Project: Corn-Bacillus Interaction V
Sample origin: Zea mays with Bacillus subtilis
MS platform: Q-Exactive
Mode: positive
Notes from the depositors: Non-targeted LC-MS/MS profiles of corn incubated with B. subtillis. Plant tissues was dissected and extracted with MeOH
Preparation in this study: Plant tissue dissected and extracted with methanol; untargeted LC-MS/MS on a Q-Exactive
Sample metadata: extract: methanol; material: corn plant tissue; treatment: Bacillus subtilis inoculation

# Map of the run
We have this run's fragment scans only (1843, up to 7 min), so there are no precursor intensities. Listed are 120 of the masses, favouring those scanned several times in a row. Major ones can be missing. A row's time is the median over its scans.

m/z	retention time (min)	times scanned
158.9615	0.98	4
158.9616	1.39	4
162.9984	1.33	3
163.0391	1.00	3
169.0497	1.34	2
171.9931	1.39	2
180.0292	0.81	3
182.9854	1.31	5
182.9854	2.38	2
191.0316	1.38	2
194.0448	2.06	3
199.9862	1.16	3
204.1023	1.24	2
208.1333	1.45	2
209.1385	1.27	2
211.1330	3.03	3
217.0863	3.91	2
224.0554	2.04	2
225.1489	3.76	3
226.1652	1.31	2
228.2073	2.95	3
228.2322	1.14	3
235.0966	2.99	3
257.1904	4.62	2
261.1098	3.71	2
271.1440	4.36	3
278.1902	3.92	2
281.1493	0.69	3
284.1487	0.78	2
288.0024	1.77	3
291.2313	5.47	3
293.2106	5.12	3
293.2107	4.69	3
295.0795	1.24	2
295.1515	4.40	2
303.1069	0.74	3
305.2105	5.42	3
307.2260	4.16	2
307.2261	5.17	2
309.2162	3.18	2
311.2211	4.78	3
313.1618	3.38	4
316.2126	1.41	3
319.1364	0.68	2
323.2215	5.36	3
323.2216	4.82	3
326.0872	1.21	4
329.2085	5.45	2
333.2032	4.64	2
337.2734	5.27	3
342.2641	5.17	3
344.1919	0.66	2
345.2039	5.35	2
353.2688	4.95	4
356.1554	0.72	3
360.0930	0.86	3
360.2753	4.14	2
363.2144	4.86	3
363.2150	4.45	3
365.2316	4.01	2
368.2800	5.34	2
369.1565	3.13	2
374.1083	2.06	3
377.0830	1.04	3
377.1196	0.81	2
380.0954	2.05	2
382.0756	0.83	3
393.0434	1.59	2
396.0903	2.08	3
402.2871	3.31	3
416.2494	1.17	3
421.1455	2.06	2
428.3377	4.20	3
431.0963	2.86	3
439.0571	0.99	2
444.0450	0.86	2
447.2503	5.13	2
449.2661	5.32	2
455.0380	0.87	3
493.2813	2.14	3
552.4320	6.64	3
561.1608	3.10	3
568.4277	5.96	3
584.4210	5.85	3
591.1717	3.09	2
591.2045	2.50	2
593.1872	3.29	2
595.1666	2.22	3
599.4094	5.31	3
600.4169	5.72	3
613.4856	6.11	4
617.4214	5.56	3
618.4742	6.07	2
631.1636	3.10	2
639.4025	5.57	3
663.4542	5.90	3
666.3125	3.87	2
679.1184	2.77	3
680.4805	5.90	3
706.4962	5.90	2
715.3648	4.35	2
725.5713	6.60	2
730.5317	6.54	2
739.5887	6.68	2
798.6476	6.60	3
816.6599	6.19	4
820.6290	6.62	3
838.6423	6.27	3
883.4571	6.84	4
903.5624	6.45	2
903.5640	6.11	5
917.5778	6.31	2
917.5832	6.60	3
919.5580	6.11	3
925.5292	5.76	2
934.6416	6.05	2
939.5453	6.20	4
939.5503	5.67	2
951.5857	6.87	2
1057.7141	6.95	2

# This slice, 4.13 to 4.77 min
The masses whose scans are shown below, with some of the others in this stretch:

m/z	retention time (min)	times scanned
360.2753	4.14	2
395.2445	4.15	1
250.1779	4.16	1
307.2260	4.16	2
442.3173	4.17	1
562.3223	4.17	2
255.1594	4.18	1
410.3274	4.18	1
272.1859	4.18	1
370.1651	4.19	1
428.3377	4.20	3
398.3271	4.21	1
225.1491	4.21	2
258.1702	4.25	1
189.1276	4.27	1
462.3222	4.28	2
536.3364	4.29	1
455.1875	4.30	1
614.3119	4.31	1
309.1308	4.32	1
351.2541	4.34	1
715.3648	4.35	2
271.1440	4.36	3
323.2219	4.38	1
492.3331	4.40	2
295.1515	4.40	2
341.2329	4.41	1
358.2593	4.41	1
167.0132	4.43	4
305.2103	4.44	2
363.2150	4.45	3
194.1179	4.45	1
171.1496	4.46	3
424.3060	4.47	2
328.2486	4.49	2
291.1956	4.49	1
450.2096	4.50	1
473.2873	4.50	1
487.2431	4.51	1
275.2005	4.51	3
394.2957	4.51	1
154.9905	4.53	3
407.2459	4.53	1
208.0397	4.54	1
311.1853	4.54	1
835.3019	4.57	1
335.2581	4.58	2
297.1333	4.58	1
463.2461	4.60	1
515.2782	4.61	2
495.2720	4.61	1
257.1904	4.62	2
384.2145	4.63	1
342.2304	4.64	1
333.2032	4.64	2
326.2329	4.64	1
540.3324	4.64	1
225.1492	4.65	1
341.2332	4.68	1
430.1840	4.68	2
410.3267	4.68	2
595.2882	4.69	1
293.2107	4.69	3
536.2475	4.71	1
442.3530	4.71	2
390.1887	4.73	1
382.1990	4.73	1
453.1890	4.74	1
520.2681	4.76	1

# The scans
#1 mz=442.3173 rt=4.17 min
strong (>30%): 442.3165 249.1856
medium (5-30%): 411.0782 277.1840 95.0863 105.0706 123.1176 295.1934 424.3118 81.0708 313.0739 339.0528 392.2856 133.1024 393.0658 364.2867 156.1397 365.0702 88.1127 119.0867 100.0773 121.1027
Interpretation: The ion is C24H44NO6+. This scan alone may not settle the call.

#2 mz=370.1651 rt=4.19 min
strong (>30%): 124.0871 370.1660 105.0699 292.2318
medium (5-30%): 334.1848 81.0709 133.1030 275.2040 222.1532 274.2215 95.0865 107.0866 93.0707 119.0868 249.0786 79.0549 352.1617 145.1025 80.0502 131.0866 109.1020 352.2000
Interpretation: Tentative composition C21H24NO5+.

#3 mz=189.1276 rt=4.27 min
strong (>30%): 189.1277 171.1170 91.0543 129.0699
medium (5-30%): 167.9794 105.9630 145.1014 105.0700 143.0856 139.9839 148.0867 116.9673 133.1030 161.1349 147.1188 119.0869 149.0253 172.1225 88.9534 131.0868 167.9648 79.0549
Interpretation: The ion is C13H17O+. Estimated probability 0.99.
Fragment ions: 189.1277 = C13H17O+ precursor; 171.1170 = C13H15+ (H2O lost); 145.1014 = C11H13+ (C2H4O lost); 143.0856 = C11H11+ (C2H6O lost); 129.0699 = C10H9+ (C3H8O lost); 105.0700 = C8H9+ (C5H8O lost); 91.0543 = C7H7+ (C6H10O lost); 79.0549 = C6H7+

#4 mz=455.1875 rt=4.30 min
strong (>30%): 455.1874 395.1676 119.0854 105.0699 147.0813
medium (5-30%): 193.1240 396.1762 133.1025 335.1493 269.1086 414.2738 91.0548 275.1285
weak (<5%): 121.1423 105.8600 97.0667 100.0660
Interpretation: Ion C20H32NaO10+, likely [M+Na]+ of C20H32O10; structure open. Estimated probability 0.83.
Fragment ions: 455.1874 = C20H32NaO10+ precursor; 395.1676 = C18H28NaO8+ (C2H4O2 lost); 335.1493 = C18H23O6+; 147.0813 = C10H11O+; 119.0854 = C9H11+; 105.0699 = C8H9+; 91.0548 = C7H7+

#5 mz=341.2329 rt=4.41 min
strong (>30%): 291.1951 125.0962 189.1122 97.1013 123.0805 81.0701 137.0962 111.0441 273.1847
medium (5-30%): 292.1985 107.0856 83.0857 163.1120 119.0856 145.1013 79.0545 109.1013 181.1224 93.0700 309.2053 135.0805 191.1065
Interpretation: A weak lead: FA 18:3;O3 methyl ester, C19H32O5, [M+H]+. Estimated probability 0.57.
Fragment ions: 309.2053 = C18H29O4+ (CH4O lost); 291.1951 = C18H27O3+; 273.1847 = C18H25O2+; 189.1122 = C9H17O4+; 181.1224 = C11H17O2+; 163.1120 = C11H15O+; 145.1013 = C11H13+; 137.0962 = C9H13O+; 135.0805 = C9H11O+; 125.0962 = C8H13O+; 123.0805 = C8H11O+; 119.0856 = C9H11+; 111.0441 = C6H7O2+; 109.1013 = C8H13+; 107.0856 = C8H11+; 97.1013 = C7H13+; 93.0700 = C7H9+; 83.0857 = C6H11+; 81.0701 = C6H9+; 79.0545 = C6H7+

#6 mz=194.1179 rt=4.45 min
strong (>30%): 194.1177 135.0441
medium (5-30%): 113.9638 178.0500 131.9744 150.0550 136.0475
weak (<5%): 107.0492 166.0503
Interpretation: Ion C11H16NO2+, likely [M+H]+ of C11H15NO2; structure open. Estimated probability 0.74.
Fragment ions: 194.1177 = C11H16NO2+ precursor; 150.0550 = C8H8NO2+ (C3H8 lost); 135.0441 = C8H7O2+ (C3H9N lost); 107.0492 = C7H7O+ (C4H9NO lost)

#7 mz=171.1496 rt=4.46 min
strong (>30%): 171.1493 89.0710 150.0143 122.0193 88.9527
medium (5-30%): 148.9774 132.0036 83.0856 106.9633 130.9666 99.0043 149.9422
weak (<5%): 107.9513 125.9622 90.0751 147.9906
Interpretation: Tentative composition C9H19N2O+. The call may need more than this one scan.

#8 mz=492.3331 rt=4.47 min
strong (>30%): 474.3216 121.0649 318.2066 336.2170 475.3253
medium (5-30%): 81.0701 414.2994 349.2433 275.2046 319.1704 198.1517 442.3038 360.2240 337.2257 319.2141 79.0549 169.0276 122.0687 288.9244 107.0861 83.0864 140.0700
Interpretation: Tentative composition C28H46NO6+. This scan alone may not settle the call. Estimated probability 0.80.
Fragment ions: 474.3216 = C28H44NO5+ (H2O lost); 414.2994 = C26H40NO3+ (C2H6O3 lost); 337.2257 = C19H31NO4+•; 336.2170 = C19H30NO4+; 318.2066 = C19H28NO3+; 140.0700 = C7H10NO2+; 121.0649 = C8H9O+; 107.0861 = C8H11+; 83.0864 = C6H11+; 81.0701 = C6H9+; 79.0549 = C6H7+

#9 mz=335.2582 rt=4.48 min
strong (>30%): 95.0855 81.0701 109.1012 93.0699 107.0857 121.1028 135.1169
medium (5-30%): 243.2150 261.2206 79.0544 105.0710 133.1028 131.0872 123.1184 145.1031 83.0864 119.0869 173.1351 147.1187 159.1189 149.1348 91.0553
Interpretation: Tentative formulas, best first: C21H35O3+, score 0.91. Under C21H35O3+: fragments: 261.2206 C18H29O+, 135.1169 C10H15+, 109.1012 C8H13+, 107.0857 C8H11+, 95.0855 C7H11+, 93.0699 C7H9+, 83.0864 C6H11+, 81.0701 C6H9+, 79.0544 C6H7+. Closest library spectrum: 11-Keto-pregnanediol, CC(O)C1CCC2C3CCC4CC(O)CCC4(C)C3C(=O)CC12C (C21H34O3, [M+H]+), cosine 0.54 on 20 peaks; too weak to name it.

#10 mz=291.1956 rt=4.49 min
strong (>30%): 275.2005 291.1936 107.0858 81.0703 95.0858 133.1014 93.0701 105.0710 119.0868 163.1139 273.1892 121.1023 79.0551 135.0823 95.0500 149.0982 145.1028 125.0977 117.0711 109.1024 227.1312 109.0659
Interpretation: Fragments with one fitting formula: 133.1014 C10H13+, 107.0858 C8H11+, 95.0858 C7H11+, 93.0701 C7H9+, 81.0703 C6H9+. Tentative formulas, best first: C18H27O3+, score 0.21. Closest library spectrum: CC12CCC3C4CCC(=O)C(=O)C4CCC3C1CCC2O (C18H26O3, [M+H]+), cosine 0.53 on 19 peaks; too weak to name it.

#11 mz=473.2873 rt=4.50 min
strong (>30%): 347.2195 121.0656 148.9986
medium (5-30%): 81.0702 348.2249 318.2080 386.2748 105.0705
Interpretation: Fragments with one fitting formula: 105.0705 C8H9+, 81.0702 C6H9+. Formula: undetermined. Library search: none.

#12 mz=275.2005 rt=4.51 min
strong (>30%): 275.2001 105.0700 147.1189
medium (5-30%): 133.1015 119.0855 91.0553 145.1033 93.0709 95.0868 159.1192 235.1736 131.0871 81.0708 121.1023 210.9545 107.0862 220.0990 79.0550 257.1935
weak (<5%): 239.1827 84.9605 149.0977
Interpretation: The ion is C18H27O2+. This scan alone may not settle the call.

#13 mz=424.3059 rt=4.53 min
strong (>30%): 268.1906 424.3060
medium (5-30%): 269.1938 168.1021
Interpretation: Tentative composition C24H42NO5+. This ion alone may not settle the call. Estimated probability 0.68.
Fragment ions: 424.3060 = C24H42NO5+ precursor; 268.1906 = C15H26NO3+; 168.1021 = C9H14NO2+

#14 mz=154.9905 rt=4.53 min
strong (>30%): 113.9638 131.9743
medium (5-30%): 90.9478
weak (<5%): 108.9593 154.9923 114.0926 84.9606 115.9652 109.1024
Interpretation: Reads as iron adduct ion (FeC4H7N2O+). Estimated probability 0.92.

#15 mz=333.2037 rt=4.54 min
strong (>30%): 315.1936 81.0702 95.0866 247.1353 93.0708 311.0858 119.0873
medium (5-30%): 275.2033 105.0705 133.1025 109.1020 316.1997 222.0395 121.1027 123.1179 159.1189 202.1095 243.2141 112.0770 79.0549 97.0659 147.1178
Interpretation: Mass differences fit H2O to 315.1936. Fragments with one fitting formula: 105.0705 C8H9+, 81.0702 C6H9+, 79.0549 C6H7+. Formula: undetermined. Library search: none.

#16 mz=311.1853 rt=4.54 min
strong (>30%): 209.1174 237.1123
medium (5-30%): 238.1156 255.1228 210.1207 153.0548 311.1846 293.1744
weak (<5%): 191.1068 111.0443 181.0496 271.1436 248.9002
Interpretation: Tentative composition C17H27O5+. Estimated probability 0.89.
Fragment ions: 311.1846 = C17H27O5+ precursor; 293.1744 = C17H25O4+ (H2O lost); 255.1228 = C13H19O5+ (C4H8 lost); 237.1123 = C13H17O4+ (C4H10O lost); 209.1174 = C12H17O3+; 191.1068 = C12H15O2+; 181.0496 = C9H9O4+; 153.0548 = C8H9O3+; 111.0443 = C6H7O2+

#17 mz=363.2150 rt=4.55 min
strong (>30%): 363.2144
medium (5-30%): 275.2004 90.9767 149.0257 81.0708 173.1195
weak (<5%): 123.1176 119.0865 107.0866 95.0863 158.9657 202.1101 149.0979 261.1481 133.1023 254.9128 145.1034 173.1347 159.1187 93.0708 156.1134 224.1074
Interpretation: Elutes with scan 5, and the two masses fit one molecule, C19H32O5, as [M+H]+ there and [M+Na]+ here. So this ion is probably C19H32NaO5+.

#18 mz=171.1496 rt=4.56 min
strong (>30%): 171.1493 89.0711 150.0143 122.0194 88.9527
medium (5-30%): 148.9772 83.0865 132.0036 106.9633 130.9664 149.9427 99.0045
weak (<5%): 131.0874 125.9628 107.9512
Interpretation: Tentative composition C9H19N2O+. The call may need more than this one scan.

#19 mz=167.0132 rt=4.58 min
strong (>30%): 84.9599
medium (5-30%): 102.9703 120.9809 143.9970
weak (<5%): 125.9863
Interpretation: Reads as inorganic or metal-containing ion. Estimated probability 0.80.

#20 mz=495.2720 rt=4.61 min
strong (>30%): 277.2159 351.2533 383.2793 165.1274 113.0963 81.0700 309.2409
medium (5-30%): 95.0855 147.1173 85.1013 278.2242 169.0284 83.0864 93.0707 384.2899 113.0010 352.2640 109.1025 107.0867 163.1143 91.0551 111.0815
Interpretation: Fragments with one fitting formula: 165.1274 C11H17O+, 147.1173 C11H15+, 113.0963 C7H13O+, 95.0855 C7H11+, 85.1013 C6H13+, 81.0700 C6H9+. Formula: undetermined. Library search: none.

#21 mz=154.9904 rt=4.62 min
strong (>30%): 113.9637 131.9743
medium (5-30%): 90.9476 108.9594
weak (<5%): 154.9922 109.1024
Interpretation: Reads as inorganic or metal-containing ion. Estimated probability 0.80.

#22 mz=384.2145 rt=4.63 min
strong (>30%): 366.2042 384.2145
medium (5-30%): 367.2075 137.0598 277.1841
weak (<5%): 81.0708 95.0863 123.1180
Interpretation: Ion C21H31NNaO4+, likely [M+Na]+ of C21H31NO4; structure open. Estimated probability 0.77.
Fragment ions: 384.2145 = C21H31NNaO4+ precursor; 366.2042 = C21H29NNaO3+ (H2O lost); 137.0598 = C8H9O2+

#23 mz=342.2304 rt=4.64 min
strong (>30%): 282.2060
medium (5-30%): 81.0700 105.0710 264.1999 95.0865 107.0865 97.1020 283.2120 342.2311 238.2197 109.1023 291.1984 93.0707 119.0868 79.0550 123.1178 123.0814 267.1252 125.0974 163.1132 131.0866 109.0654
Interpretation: Fragments with one fitting formula: 109.0654 C7H9O+, 81.0700 C6H9+. Formula: undetermined. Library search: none.

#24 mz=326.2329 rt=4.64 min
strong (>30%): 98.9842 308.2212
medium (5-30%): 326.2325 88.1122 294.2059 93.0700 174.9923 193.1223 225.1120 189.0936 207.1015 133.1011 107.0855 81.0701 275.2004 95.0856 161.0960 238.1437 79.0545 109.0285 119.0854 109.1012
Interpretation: Ion C18H32NO4+, likely [M+H]+ of C18H31NO4; structure open. Estimated probability 0.81.
Fragment ions: 326.2325 = C18H32NO4+ precursor; 308.2212 = C18H30NO3+ (H2O lost); 294.2059 = C17H28NO3+ (CH4O lost); 238.1437 = C13H20NO3+ (C5H12O lost); 225.1120 = C12H17O4+; 193.1223 = C12H17O2+; 161.0960 = C11H13O+; 133.1011 = C10H13+; 119.0854 = C9H11+; 109.1012 = C8H13+; 109.0285 = C6H5O2+; 107.0855 = C8H11+; 95.0856 = C7H11+; 93.0700 = C7H9+; 88.1122 = C5H14N+; 81.0701 = C6H9+; 79.0545 = C6H7+

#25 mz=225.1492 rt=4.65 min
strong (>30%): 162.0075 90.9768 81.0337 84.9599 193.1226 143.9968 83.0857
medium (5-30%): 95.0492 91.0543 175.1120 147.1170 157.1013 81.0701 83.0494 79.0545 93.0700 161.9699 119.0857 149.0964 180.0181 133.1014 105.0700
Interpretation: Ion C13H21O3+, likely [M+H]+ of C13H20O3; structure open. Estimated probability 0.81.
Possible structures for C13H20O3 [M+H]+ (probability): methyl 8-(furan-2-yl)octanoate, COC(=O)CCCCCCCc1ccco1: 0.38; something else: 0.62
Fragment ions: 193.1226 = C12H17O2+ (CH4O lost); 175.1120 = C12H15O+; 157.1013 = C12H13+; 149.0964 = C10H13O+ (C3H8O2 lost); 147.1170 = C11H15+ (C2H6O3 lost); 133.1014 = C10H13+ (C3H8O3 lost); 119.0857 = C9H11+; 105.0700 = C8H9+; 95.0492 = C6H7O+; 93.0700 = C7H9+; 91.0543 = C7H7+; 83.0857 = C6H11+; 83.0494 = C5H7O+; 81.0701 = C6H9+; 81.0337 = C5H5O+; 79.0545 = C6H7+

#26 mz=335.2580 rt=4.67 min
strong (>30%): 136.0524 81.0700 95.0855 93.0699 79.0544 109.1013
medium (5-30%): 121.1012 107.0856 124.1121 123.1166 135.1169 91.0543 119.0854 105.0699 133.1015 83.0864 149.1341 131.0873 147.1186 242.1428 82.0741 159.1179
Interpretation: Fragments with one fitting formula: 135.1169 C10H15+, 133.1015 C10H13+, 124.1121 C8H14N+, 123.1166 C9H15+, 121.1012 C9H13+, 119.0854 C9H11+, 109.1013 C8H13+, 107.0856 C8H11+, 105.0699 C8H9+, 95.0855 C7H11+, 93.0699 C7H9+, 91.0543 C7H7+, 81.0700 C6H9+, 79.0544 C6H7+. Commonly read as 91.0543 (benzyl or tropylium), though other structures fit. Formula: undetermined. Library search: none.

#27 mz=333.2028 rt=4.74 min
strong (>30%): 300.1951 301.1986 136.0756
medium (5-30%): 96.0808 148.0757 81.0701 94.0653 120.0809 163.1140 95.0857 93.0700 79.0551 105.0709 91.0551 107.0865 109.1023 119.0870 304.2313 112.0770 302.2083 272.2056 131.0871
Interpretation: Fragments with one fitting formula: 120.0809 C8H10N+, 96.0808 C6H10N+, 95.0857 C7H11+, 94.0653 C6H8N+, 93.0700 C7H9+, 81.0701 C6H9+. Commonly read as 120.0809 (phenylalanine immonium), though other structures fit. Formula: undetermined. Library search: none.

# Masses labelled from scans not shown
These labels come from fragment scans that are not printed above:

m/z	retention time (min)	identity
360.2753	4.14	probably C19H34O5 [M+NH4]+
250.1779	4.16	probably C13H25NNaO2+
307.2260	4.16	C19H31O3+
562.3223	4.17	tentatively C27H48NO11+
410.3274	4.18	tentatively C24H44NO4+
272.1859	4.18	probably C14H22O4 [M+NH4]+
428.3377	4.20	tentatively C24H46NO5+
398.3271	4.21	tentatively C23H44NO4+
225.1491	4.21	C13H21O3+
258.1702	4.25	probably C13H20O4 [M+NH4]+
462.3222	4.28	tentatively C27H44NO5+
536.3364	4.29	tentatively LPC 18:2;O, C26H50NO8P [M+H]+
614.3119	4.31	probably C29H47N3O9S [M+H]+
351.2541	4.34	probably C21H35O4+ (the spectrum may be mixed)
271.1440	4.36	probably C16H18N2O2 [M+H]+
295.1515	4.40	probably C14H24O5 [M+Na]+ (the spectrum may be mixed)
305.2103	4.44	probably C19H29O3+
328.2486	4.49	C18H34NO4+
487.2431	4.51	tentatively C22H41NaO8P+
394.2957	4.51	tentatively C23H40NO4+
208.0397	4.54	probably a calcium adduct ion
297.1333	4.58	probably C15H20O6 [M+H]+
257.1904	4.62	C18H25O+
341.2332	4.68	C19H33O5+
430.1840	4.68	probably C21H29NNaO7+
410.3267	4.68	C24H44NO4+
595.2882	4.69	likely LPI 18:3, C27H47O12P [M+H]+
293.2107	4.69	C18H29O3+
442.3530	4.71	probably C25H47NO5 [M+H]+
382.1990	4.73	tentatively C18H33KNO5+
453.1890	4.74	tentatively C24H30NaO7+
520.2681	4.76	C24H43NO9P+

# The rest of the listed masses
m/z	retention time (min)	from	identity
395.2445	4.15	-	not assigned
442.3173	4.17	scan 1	probably C24H44NO6+
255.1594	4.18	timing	probably [M+H]+ of the molecule that gives 272.1859 (C14H22O4)
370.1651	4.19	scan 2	tentatively C21H24NO5+
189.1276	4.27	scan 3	C13H17O+
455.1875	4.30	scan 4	probably C20H32O10 [M+Na]+
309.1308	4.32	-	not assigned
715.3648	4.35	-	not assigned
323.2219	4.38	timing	probably [M+H-H2O]+ of the molecule that gives 341.2329 (tentatively FA 18:3;O3 methyl ester)
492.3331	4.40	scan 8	tentatively C28H46NO6+
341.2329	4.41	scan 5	tentatively FA 18:3;O3 methyl ester, C19H32O5 [M+H]+
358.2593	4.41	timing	probably [M+NH4]+ of the molecule that gives 341.2329 (tentatively FA 18:3;O3 methyl ester)
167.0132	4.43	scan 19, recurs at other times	probably an inorganic or metal-containing ion (perhaps background, or a peak's tail)
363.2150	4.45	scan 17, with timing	probably [M+Na]+ of the molecule that gives 341.2329 (tentatively FA 18:3;O3 methyl ester)
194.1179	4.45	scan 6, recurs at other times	probably C11H15NO2 [M+H]+ (perhaps background, or a peak's tail)
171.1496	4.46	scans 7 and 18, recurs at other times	tentatively C9H19N2O+ (perhaps background, or a peak's tail)
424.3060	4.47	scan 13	tentatively C24H42NO5+
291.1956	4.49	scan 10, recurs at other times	not assigned (perhaps background, or a peak's tail)
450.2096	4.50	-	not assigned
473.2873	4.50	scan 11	not assigned
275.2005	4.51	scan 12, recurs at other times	probably C18H27O2+ (perhaps background, or a peak's tail)
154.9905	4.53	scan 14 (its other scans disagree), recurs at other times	probably an iron adduct ion (perhaps background, or a peak's tail)
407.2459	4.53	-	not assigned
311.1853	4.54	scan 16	tentatively C17H27O5+
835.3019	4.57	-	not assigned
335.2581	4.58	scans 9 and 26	not assigned
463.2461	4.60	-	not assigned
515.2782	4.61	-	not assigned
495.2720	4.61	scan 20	not assigned
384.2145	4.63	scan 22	probably C21H31NO4 [M+Na]+
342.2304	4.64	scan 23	not assigned
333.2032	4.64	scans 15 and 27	not assigned
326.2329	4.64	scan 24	probably C18H31NO4 [M+H]+
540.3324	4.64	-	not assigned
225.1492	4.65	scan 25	probably C13H20O3 [M+H]+
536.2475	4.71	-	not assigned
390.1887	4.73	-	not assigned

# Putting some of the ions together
- At 4.18 min, 2 masses probably come from one molecule, C14H22O4: 272.1859 [M+NH4]+ and 255.1594 [M+H]+.
- At 4.41 min, 4 masses probably come from one molecule, tentatively FA 18:3;O3 methyl ester (C19H32O5): 341.2329 [M+H]+, 363.2150 [M+Na]+, 358.2593 [M+NH4]+ and 323.2219 [M+H-H2O]+.